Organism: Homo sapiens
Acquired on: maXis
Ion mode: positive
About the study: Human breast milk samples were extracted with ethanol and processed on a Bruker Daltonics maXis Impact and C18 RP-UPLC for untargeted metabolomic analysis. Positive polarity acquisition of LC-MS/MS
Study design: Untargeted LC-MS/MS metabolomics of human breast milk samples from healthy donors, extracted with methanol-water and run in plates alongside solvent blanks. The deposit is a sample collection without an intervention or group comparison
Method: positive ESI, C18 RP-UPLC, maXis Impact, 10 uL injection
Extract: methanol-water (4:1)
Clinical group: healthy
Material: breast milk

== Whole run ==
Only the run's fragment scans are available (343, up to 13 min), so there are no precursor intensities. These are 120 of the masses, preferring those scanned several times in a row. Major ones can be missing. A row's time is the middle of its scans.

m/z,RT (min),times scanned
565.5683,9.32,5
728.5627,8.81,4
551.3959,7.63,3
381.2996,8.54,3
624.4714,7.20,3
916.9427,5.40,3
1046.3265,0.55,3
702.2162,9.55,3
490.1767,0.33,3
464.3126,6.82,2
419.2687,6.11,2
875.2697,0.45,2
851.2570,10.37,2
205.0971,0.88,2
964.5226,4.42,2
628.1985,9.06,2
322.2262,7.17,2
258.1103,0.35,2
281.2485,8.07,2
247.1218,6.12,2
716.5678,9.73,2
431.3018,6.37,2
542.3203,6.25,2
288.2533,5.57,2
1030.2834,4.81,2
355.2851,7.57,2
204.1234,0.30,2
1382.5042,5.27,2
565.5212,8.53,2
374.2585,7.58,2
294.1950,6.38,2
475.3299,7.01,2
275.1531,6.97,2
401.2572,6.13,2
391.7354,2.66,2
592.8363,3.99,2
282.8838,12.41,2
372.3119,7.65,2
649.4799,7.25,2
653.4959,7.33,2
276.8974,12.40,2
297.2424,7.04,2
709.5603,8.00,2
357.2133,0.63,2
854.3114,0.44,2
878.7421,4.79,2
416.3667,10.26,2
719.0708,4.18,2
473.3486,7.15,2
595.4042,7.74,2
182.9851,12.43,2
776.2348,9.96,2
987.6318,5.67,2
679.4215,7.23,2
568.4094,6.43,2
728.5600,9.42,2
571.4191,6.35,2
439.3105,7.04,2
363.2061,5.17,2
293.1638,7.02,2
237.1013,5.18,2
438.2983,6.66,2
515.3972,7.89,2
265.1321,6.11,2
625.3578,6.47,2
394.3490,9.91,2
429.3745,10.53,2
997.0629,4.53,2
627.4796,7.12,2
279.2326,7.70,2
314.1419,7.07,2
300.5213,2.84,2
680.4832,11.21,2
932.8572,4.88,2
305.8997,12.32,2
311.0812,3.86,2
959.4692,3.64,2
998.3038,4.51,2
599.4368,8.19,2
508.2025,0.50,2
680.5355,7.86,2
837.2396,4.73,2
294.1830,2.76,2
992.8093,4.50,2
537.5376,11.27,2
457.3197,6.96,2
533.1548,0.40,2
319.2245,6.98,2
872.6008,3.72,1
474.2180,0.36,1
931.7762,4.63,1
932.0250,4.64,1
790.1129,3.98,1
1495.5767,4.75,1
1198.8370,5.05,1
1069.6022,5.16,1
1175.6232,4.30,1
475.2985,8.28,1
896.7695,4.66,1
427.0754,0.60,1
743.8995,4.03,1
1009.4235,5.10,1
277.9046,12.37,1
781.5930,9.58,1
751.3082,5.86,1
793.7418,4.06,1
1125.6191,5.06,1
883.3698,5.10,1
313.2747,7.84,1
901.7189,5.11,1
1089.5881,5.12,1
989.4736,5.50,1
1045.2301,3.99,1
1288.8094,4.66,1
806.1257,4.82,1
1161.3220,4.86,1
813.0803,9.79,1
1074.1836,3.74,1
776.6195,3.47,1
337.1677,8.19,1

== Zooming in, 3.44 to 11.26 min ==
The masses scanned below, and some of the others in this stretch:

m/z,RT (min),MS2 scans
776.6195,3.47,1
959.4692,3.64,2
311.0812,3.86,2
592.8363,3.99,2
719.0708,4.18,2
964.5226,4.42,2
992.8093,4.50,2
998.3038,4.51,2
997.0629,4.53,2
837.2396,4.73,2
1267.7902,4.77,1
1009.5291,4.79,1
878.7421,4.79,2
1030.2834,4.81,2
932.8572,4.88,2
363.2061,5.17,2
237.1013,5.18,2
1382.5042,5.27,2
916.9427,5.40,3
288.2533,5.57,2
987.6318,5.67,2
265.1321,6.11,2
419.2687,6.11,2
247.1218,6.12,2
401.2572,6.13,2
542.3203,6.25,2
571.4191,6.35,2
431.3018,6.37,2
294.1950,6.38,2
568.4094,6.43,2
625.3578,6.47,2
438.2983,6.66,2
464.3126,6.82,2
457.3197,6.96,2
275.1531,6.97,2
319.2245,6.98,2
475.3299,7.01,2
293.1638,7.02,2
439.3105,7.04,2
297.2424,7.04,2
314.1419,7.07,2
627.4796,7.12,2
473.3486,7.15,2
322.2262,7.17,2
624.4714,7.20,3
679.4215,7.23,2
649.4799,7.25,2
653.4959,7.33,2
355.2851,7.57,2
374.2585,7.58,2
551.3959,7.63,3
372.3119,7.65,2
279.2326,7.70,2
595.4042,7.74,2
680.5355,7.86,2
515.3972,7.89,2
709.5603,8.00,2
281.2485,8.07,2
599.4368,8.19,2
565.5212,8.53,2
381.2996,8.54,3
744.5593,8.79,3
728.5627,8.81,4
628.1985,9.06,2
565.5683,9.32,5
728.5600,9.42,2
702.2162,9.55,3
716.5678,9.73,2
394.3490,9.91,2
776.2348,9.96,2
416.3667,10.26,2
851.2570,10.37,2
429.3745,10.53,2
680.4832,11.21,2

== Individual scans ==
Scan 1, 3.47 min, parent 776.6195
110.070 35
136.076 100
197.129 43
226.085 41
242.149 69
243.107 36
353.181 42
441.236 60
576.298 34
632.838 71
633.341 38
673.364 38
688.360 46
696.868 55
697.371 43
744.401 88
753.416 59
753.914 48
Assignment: Small ions: 136.076 C8H10NO+.

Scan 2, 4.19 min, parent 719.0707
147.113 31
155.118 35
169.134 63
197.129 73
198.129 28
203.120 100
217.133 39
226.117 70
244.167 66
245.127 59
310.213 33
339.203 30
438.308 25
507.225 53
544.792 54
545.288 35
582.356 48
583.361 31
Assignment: Small ions: 147.113 C6H15N2O2+.

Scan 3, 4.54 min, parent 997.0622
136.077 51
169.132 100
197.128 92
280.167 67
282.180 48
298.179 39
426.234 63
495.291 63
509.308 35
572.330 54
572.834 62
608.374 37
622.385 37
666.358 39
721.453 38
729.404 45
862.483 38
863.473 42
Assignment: Small ions: 136.077 C8H10NO+.

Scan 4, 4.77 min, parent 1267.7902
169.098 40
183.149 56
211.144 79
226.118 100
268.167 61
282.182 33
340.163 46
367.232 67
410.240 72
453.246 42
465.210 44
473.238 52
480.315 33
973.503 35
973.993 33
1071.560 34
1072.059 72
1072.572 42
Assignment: Unassigned.

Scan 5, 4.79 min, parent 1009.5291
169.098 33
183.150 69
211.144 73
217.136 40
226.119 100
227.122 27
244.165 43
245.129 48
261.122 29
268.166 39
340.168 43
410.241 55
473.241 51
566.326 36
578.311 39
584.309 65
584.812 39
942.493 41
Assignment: Small ions: 169.098 C8H13N2O2+.

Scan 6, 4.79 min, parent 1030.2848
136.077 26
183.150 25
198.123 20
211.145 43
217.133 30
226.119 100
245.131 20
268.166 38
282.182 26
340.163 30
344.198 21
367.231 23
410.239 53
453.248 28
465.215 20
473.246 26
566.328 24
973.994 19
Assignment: Small ions: 136.077 C8H10NO+.

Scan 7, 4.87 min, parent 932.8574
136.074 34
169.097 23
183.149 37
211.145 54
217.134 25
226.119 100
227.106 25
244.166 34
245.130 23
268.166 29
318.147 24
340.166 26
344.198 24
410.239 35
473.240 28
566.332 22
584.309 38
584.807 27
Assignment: No confident match or formula.

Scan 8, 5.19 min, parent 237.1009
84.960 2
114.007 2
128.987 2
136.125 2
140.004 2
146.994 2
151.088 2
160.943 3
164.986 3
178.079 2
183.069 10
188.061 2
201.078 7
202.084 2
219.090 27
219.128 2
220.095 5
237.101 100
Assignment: Losses from the precursor: H2O to 219.090, 3 H2O to 183.069.

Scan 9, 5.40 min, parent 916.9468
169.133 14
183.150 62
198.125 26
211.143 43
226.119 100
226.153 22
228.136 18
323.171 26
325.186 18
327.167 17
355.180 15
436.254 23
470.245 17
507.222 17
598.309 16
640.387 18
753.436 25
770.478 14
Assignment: No confident match or formula.

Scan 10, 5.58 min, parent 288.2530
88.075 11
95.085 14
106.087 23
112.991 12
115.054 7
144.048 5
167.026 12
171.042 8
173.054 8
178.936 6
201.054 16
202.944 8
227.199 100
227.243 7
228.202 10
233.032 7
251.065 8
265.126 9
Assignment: Composition C16H34NO3+; not identified further. This scan alone may not settle the call.

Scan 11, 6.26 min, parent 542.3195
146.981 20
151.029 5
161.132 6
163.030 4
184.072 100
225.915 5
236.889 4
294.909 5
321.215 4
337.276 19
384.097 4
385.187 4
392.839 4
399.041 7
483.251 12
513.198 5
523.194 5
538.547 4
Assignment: Composition C26H50NNaO7P+; not identified further. Estimated probability 0.91. Likely class: Glycerophospholipids. This scan alone may not settle the call.
Peak assignments: 337.276 C21H37O3+ | 483.251 C23H41NaO7P+ loss of C3H9N

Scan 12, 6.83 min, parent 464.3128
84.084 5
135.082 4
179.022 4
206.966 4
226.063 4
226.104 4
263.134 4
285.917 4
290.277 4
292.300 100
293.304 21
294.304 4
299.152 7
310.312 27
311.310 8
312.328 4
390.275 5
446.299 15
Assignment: A weak lead: LPE O-18:2, C23H46NO6P, [M+H]+. This scan alone may not settle the call. Estimated probability 0.55.
Peak assignments: 292.300 C20H38N+ | 310.312 C20H40NO+

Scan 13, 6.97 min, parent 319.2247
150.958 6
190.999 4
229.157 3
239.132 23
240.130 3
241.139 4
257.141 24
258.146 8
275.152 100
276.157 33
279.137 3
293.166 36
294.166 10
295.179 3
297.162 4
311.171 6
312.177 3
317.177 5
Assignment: Composition C18H32NaO3+; not identified further. Another ion of the same compound would help confirm this. Some main peaks are unassigned, so the spectrum may be mixed.

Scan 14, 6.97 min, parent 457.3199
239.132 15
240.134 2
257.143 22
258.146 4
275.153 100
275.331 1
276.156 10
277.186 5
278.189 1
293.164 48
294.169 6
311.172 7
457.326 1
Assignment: Formula candidates: C24H46N2O4P+, score 0.11.

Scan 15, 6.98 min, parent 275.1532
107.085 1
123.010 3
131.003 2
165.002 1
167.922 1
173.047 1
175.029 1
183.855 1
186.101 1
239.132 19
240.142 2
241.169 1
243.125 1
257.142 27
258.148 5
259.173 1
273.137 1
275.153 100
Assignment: Losses from the precursor: H2O to 257.142, 2 H2O to 239.132.

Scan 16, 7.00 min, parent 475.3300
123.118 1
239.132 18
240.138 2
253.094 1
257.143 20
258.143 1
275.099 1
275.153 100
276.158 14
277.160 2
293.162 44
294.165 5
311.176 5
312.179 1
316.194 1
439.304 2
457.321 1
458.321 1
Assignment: Formula candidates: C29H44N2NaO2+, score 0.09.

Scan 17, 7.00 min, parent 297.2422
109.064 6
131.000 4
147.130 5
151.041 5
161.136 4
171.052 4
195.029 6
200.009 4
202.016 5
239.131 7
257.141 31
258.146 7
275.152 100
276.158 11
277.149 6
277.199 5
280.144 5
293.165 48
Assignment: Composition C18H33O3+; not identified further. This scan alone may not settle the call. Some main peaks are unassigned, so the spectrum may be mixed.

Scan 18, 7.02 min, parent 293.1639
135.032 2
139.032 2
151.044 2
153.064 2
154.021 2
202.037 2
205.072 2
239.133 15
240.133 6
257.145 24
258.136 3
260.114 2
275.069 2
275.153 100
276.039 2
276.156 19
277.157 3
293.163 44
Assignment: Formula candidates: C11H25N4O3S+, score 0.35. Losses from the precursor: H2O to 275.153, 2 H2O to 257.145, 3 H2O to 239.133.

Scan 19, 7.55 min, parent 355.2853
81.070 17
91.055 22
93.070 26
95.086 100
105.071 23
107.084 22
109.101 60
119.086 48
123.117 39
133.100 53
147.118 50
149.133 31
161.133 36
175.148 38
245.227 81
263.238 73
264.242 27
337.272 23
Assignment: Likely formula C21H38O4 ([M+H]+, ion C21H39O4+). Estimated probability 0.92.
Peak assignments: 81.070 C6H9+ | 91.055 C7H7+ | 93.070 C7H9+ | 95.086 C7H11+ | 105.071 C8H9+ | 109.101 C8H13+ | 119.086 C9H11+ | 123.117 C9H15+ | 147.118 C11H15+ | 149.133 C11H17+ | 161.133 C12H17+ | 175.148 C13H19+ | 245.227 C18H29+ | 263.238 C18H31O+ loss of C3H8O3

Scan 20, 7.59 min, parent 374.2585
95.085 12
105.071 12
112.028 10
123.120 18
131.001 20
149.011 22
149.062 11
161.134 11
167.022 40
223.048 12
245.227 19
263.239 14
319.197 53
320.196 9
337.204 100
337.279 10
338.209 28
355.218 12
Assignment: Small ions: 95.085 C7H11+.

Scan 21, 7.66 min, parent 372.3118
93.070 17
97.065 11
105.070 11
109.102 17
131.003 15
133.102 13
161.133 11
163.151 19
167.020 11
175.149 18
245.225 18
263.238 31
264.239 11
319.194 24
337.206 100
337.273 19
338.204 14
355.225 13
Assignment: Best ion formula, uncertain: C21H42NO4+. Some main peaks are unassigned, so the spectrum may be mixed.

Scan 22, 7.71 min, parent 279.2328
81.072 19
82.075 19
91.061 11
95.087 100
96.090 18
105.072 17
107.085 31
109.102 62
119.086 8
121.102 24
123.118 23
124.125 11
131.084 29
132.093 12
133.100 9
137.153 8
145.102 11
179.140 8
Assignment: Composition C18H31O2+; not identified further.

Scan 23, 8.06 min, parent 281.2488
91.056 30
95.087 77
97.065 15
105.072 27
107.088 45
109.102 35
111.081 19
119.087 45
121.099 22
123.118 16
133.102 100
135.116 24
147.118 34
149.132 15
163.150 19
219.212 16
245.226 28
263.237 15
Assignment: Composition C18H33O2+; not identified further. This scan alone may not settle the call. Estimated probability 0.97.
Peak assignments: 95.087 C7H11+ | 97.065 C6H9O+ | 109.102 C8H13+ | 111.081 C7H11O+ | 123.118 C9H15+ | 133.102 C10H13+ | 147.118 C11H15+ | 149.132 C11H17+ | 219.212 C16H27+ loss of C2H6O2 | 245.226 C18H29+ loss of 2 H2O | 263.237 C18H31O+ loss of H2O

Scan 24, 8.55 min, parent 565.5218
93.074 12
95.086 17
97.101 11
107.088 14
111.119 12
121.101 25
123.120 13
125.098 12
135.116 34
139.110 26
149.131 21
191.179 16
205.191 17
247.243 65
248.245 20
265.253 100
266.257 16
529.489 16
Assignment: Composition C36H69O4+; not identified further. This scan alone may not settle the call.

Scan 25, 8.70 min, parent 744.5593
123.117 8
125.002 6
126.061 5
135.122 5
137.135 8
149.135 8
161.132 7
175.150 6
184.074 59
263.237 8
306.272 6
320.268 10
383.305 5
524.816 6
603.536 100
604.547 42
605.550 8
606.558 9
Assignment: Small ions: 161.132 C12H17+, 123.117 C9H15+.

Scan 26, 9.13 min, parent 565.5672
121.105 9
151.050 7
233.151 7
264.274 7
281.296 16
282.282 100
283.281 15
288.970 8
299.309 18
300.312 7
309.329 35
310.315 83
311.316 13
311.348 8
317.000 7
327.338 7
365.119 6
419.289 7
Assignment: Composition C36H73N2O2+; not identified further. This scan alone may not settle the call.

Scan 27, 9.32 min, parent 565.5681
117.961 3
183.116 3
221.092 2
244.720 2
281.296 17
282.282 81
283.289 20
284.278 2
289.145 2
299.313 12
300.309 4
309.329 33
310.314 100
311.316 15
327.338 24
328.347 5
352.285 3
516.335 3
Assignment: Composition C36H73N2O2+; not identified further. This scan alone may not settle the call.

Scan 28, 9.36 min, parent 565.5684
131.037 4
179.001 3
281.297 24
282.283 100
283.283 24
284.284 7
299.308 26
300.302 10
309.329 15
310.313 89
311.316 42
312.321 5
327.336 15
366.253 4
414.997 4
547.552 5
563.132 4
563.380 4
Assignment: Composition C36H73N2O2+; not identified further. This scan alone may not settle the call.

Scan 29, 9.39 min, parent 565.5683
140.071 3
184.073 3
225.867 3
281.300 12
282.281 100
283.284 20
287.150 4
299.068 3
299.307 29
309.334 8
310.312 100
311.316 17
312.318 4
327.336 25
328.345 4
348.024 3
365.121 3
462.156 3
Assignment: [M+H]+ of C36H72N2O2; probably N-[2-(hexadecanoylamino)ethyl]octadecanamide, CCCCCCCCCCCCCCCCCC(=O)NCCNC(=O)CCCCCCCCCCCCCCC or a near isomer. Estimated probability 0.73. Likely class: Fatty Acyls. This scan alone may not settle the call.
Peak assignments: 282.281 C18H36NO+ | 299.307 C18H39N2O+ | 310.312 C20H40NO+

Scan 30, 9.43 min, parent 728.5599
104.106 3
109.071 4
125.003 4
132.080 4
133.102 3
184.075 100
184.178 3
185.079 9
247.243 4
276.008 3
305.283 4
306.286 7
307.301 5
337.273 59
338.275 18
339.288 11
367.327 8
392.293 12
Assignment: Composition C41H79NO7P+; not identified further. Estimated probability 0.96. Likely class: Glycerophospholipids. This scan alone may not settle the call.
Peak assignments: 184.075 C12H10NO+ | 247.243 C18H31+ | 305.283 C21H37O+ | 307.301 C21H39O+ | 392.293 C20H43NO4P+

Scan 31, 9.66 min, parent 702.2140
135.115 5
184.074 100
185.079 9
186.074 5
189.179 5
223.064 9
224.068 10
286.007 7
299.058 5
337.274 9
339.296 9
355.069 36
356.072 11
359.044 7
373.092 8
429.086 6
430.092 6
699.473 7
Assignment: Reads as siloxane background ion. This scan alone may not settle the call. Estimated probability 0.93.

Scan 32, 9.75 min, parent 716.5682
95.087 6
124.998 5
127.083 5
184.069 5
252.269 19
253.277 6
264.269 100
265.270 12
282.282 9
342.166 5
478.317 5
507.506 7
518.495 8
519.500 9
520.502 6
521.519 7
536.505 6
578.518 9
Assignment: A weak lead: HexCer 34:1;O3, C40H77NO9, [M+H]+. Estimated probability 0.69.
Peak assignments: 95.087 C7H11+ | 252.269 C17H34N+ | 264.269 C18H34N+ | 282.282 C18H36NO+ | 518.495 C34H64NO2+ | 536.505 C34H66NO3+ | 578.518 C36H68NO4+

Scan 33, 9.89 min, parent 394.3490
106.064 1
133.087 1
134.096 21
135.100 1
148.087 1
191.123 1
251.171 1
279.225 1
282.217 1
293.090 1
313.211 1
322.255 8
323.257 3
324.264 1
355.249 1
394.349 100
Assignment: Tentatively DODPA, CC(C)(C)CC(C)(C)c1ccc(Nc2ccc(C(C)(C)CC(C)(C)C)cc2)cc1 (C28H43N, [M+H]+). This scan alone may not settle the call. Estimated probability 0.64.
Peak assignments: 134.096 C9H12N+ | 322.255 C23H32N+ loss of C5H12 | 394.349 C28H44N+ (precursor)
Structure candidates for C28H43N [M+H]+, most likely first: DODPA, CC(C)(C)CC(C)(C)c1ccc(Nc2ccc(C(C)(C)CC(C)(C)C)cc2)cc1, p=0.64 | CCC(C)CC(C)(C)c1ccc(Nc2ccc(C(C)(C)CC(C)(C)C)cc2)cc1, p=0.04 | something else, p=0.32

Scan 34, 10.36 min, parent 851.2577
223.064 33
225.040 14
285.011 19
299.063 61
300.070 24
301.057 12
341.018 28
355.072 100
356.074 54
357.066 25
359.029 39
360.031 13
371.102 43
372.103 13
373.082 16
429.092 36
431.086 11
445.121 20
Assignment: Reads as siloxane background ion. Estimated probability 0.95.

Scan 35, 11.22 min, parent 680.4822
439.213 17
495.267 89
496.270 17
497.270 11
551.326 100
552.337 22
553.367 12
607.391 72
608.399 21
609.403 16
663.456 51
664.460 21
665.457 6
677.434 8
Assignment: Best ion formula, uncertain: C42H67NO4P+. Estimated probability 0.86. Likely class: Organic phosphoric acids and derivatives.
Peak assignments: 495.267 C30H40O4P+ | 552.337 C34H49O4P+• | 607.391 C38H56O4P+ loss of C4H11N | 608.399 C38H57O4P+• | 663.456 C42H64O4P+ loss of NH3

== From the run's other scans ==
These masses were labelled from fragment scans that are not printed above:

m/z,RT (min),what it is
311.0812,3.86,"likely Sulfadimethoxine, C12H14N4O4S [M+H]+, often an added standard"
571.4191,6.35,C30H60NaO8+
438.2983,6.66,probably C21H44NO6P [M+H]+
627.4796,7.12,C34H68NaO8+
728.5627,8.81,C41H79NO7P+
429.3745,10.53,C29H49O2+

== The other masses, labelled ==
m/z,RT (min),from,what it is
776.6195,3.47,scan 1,unknown
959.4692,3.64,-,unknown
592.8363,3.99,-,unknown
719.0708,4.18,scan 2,unknown
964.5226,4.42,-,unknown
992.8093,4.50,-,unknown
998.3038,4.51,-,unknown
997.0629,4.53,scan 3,unknown
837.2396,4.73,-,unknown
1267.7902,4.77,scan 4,unknown
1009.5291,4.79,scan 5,unknown
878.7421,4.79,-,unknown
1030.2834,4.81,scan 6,unknown
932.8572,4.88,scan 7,unknown
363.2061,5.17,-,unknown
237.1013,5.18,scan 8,unknown
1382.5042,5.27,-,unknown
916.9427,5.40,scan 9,unknown
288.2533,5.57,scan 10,probably C16H34NO3+
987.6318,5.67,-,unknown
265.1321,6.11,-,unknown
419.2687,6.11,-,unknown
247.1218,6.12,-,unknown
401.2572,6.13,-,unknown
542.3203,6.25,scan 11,probably C26H50NNaO7P+
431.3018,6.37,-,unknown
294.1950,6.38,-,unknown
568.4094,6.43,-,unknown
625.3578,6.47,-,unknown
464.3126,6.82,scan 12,"tentatively LPE O-18:2, C23H46NO6P [M+H]+"
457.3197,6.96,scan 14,unknown
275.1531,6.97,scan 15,unknown
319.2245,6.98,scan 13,probably C18H32NaO3+ (the spectrum may be mixed)
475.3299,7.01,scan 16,unknown
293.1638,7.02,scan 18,unknown
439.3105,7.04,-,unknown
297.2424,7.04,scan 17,probably C18H33O3+ (the spectrum may be mixed)
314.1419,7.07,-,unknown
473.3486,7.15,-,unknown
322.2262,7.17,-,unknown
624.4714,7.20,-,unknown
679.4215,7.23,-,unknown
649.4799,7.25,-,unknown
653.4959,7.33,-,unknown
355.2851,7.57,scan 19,probably C21H38O4 [M+H]+
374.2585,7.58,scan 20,unknown
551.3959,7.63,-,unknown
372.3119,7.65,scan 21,tentatively C21H42NO4+ (the spectrum may be mixed)
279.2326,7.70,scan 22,probably C18H31O2+
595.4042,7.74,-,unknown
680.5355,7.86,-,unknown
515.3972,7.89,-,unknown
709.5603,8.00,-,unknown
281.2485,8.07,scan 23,probably C18H33O2+
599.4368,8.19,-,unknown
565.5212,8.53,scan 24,probably C36H69O4+
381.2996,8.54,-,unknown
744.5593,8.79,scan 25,unknown
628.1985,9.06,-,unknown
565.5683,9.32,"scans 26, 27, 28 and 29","likely N-[2-(hexadecanoylamino)ethyl]octadecanamide or an isomer, C36H72N2O2 [M+H]+, usually a lab contaminant"
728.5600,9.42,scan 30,probably C41H79NO7P+
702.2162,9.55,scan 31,probably a siloxane background ion
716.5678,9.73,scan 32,"tentatively HexCer 34:1;O3, C40H77NO9 [M+H]+"
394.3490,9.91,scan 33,"tentatively DODPA, C28H43N [M+H]+, usually a lab contaminant"
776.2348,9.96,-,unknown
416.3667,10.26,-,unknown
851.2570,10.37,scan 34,probably a siloxane background ion
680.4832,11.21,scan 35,tentatively C42H67NO4P+